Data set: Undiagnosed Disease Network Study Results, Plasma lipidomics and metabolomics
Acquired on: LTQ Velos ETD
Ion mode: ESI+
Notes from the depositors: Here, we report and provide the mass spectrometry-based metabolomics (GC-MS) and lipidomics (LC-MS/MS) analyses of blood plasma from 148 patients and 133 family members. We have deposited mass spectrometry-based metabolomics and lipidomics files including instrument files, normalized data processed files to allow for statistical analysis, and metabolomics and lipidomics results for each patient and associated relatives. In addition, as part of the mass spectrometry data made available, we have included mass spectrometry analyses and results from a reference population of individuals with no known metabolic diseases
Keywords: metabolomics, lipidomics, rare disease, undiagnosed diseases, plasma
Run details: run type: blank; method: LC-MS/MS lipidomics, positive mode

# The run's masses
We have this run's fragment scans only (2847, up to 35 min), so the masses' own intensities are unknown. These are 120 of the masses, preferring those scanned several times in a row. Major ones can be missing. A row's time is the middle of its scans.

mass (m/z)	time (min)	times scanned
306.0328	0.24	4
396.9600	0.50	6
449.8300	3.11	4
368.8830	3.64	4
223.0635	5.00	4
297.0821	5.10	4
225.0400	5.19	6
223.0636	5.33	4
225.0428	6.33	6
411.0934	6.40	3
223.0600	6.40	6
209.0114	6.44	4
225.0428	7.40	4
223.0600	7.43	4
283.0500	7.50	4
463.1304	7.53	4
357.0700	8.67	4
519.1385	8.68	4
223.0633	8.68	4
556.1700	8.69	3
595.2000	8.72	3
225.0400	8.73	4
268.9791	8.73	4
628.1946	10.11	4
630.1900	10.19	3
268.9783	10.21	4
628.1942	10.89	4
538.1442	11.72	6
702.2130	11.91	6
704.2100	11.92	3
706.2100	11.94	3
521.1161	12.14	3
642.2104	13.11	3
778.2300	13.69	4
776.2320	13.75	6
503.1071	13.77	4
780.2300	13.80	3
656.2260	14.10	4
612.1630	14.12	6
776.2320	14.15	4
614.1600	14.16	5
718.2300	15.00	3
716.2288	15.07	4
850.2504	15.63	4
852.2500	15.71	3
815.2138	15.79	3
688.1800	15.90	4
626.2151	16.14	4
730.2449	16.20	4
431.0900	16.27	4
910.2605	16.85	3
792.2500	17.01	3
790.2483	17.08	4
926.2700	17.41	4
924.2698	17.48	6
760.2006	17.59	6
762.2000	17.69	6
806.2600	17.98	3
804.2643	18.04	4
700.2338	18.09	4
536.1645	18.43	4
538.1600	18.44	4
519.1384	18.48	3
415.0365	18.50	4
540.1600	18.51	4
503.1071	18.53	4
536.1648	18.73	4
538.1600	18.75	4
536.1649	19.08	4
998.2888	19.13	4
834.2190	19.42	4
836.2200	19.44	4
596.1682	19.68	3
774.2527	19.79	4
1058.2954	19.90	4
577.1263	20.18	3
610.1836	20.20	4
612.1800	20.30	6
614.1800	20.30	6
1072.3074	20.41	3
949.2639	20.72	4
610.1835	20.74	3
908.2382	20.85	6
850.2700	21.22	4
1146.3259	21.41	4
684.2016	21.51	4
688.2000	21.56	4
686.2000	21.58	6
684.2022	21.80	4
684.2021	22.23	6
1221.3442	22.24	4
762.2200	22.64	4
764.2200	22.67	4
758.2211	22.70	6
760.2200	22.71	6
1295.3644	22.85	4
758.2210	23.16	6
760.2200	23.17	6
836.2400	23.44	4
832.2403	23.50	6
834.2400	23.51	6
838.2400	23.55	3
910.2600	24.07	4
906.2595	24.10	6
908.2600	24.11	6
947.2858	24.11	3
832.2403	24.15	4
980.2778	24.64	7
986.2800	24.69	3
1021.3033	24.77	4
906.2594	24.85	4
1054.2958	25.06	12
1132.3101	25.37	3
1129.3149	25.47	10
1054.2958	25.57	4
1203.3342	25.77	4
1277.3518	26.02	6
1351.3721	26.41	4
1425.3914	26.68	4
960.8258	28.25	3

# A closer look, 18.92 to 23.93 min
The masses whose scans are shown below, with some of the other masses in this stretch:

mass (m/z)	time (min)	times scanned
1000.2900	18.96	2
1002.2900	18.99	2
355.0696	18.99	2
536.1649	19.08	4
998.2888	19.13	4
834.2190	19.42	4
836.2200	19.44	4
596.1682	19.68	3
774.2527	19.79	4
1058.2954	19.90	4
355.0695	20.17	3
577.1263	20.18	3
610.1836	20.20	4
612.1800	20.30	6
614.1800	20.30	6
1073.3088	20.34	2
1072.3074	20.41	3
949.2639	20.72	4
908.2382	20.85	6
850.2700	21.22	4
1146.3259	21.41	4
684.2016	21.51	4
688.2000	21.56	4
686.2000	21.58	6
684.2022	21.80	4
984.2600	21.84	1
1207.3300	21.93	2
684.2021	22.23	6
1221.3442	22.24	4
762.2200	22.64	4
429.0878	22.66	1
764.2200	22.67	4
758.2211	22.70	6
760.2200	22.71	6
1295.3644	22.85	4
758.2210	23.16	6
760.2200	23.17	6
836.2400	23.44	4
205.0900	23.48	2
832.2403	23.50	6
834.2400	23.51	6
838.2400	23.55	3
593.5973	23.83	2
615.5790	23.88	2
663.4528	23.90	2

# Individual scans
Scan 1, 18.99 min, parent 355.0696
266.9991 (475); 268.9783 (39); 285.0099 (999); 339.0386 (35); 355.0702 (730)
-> Likely siloxane background ion. Estimated probability 0.95.

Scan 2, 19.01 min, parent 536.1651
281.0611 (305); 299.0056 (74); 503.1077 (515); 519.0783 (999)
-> Likely siloxane background ion. A better scan would help confirm this. Estimated probability 0.93.

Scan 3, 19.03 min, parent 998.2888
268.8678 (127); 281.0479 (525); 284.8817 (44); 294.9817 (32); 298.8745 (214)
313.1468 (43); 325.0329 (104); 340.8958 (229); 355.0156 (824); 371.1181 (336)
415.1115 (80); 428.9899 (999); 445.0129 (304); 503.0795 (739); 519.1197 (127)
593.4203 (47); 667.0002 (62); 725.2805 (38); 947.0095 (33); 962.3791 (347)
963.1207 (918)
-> Likely siloxane background ion. A better scan would help confirm this. Estimated probability 0.92.

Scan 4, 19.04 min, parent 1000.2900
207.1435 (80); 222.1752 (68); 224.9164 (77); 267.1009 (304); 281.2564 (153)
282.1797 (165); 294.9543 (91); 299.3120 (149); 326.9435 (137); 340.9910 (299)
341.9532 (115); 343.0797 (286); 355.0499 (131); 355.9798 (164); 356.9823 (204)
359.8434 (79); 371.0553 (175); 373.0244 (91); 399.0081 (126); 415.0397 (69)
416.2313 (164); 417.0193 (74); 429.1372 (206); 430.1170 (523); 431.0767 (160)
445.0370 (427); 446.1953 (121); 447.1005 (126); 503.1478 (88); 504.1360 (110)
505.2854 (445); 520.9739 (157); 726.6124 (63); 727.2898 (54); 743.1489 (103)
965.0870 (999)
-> Likely siloxane background ion. A better scan would help confirm this. Estimated probability 0.92.

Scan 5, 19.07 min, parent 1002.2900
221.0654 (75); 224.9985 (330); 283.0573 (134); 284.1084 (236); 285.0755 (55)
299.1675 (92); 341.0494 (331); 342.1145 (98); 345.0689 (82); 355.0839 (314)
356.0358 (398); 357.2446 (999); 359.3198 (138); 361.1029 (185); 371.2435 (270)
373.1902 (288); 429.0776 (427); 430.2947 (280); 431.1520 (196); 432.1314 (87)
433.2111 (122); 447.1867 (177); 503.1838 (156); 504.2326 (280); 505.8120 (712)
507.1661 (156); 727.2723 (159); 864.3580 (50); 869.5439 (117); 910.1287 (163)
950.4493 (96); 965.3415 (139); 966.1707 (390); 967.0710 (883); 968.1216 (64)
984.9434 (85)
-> Likely siloxane background ion. A better scan would help confirm this. Estimated probability 0.88.

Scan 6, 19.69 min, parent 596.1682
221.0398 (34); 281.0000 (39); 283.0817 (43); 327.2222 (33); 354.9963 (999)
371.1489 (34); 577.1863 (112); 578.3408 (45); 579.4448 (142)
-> Likely siloxane background ion. A better scan would help confirm this. Estimated probability 0.93.

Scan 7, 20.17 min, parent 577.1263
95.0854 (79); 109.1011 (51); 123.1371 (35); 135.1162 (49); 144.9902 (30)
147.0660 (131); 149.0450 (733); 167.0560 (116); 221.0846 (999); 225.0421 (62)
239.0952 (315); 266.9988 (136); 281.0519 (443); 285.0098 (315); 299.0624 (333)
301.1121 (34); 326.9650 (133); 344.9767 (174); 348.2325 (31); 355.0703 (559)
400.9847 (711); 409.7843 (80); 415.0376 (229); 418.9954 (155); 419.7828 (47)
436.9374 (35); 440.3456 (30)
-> By mass alone: 109.1011 C8H13+, 95.0854 C7H11+. Formula: undetermined. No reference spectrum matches.

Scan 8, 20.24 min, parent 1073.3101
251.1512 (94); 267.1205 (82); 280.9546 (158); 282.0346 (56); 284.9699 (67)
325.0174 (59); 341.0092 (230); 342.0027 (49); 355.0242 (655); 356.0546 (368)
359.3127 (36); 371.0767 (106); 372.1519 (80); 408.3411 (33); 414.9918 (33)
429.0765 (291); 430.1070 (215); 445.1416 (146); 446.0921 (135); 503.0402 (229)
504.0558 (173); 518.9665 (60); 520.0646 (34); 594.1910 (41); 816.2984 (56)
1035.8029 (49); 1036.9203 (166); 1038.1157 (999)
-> Best ion formula, uncertain: C50H57O26+. Estimated probability 0.53.
Fragment ions: m/z 445.1416 C30H21O4+; m/z 430.1070 C25H18O7+•; m/z 371.0767 C19H15O8+; m/z 356.0546 C18H12O8+•; m/z 325.0174 C13H9O10+

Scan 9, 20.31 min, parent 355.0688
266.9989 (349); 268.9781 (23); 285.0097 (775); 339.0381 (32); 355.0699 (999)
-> Likely siloxane background ion. Estimated probability 0.95.

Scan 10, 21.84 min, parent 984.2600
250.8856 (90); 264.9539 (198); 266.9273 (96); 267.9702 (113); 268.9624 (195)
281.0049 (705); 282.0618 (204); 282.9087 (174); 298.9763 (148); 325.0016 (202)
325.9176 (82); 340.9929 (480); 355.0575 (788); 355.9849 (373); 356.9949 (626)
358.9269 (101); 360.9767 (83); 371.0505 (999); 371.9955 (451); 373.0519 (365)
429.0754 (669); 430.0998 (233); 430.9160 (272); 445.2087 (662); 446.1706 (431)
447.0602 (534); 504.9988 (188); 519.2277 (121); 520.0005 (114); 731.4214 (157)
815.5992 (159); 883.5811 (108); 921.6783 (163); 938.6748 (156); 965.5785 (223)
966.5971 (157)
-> Likely siloxane background ion. A better scan would help confirm this. Estimated probability 0.86.

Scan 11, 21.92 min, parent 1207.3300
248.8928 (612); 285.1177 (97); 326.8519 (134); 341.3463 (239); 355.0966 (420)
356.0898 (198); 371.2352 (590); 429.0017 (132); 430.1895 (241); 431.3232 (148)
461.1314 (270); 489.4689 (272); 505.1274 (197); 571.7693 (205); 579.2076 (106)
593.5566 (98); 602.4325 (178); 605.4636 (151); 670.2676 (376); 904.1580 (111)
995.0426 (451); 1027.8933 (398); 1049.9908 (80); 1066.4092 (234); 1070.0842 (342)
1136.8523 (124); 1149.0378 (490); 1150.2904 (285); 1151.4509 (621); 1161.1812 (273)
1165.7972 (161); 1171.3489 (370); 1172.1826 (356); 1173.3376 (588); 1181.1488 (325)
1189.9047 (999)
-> Neutral losses: H2S to 1173.3376, HCl to 1171.3489. Formula: undetermined. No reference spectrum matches.

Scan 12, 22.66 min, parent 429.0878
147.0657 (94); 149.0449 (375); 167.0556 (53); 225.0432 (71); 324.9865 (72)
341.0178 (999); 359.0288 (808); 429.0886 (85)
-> Likely siloxane background ion. Estimated probability 0.95.

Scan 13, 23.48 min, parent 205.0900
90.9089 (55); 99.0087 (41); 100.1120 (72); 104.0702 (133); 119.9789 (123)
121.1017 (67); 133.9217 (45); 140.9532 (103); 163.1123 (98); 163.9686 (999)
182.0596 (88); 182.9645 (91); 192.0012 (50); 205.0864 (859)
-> Formula: undetermined. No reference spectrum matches.

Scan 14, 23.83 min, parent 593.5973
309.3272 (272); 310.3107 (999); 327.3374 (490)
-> [M+H]+ of C38H76N2O2; probably CCCCCCCCCCCCCCCCCC(=O)NCCNC(=O)CCCCCCCCCCCCCCCCC or a near isomer. Estimated probability 0.75. Likely class: Fatty Acyls.
Fragment ions: m/z 327.3374 C20H43N2O+; m/z 310.3107 C20H40NO+; m/z 309.3272 C20H41N2+

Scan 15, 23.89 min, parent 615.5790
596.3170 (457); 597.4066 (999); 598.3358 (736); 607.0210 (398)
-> Appears at about the same time as scan 14, and the two masses fit one molecule, C38H76N2O2, as [M+H]+ there and [M+Na]+ here. So this ion is probably C38H76N2NaO2+.

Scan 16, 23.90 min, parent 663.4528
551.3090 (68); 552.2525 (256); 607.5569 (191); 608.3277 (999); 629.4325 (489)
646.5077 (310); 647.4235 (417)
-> Composition C42H64O4P+; not identified further. A better scan would help confirm this. Some main peaks are unassigned, so the spectrum may be mixed.

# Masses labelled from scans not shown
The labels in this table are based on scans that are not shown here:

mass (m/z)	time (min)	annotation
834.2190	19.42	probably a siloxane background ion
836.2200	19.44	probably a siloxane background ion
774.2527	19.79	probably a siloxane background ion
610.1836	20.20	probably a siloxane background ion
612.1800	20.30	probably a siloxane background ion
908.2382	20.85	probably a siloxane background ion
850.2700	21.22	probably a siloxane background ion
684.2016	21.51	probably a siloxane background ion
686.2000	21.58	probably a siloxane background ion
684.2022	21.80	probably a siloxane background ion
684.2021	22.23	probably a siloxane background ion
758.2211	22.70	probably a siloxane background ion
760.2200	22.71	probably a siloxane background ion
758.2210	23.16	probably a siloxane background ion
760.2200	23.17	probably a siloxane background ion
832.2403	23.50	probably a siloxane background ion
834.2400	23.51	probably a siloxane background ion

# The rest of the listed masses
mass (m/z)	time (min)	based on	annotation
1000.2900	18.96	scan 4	probably a siloxane background ion
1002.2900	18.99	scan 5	probably a siloxane background ion
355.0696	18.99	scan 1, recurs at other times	probably a siloxane background ion (perhaps background, or a peak's tail)
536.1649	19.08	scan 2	probably a siloxane background ion
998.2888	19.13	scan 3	probably a siloxane background ion
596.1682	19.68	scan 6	probably a siloxane background ion
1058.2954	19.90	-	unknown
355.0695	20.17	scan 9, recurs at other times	probably a siloxane background ion (perhaps background, or a peak's tail)
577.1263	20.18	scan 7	unknown
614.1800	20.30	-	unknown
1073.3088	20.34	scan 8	tentatively C50H57O26+
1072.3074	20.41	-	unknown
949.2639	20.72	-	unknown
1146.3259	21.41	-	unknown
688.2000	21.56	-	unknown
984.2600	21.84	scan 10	probably a siloxane background ion
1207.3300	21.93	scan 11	unknown
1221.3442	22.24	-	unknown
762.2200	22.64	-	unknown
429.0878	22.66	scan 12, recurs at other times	probably a siloxane background ion (perhaps background, or a peak's tail)
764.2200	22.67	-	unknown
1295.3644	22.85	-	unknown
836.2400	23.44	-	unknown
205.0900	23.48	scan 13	unknown
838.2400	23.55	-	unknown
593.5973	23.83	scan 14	likely CCCCCCCCCCCCCCCCCC(=O)NCCNC(=O)CCCCCCCCCCCCCCCCC or an isomer, C38H76N2O2 [M+H]+, usually a lab contaminant
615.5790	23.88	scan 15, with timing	probably [M+Na]+ of the molecule that gives 593.5973 (C38H76N2O2), usually a lab contaminant
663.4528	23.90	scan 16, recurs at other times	probably C42H64O4P+ (the spectrum may be mixed) (perhaps background, or a peak's tail)

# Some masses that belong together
- At 23.83 min, 2 masses probably come from one molecule, likely CCCCCCCCCCCCCCCCCC(=O)NCCNC(=O)CCCCCCCCCCCCCCCCC or an isomer (C38H76N2O2), usually a lab contaminant: 593.5973 [M+H]+ and 615.5790 [M+Na]+.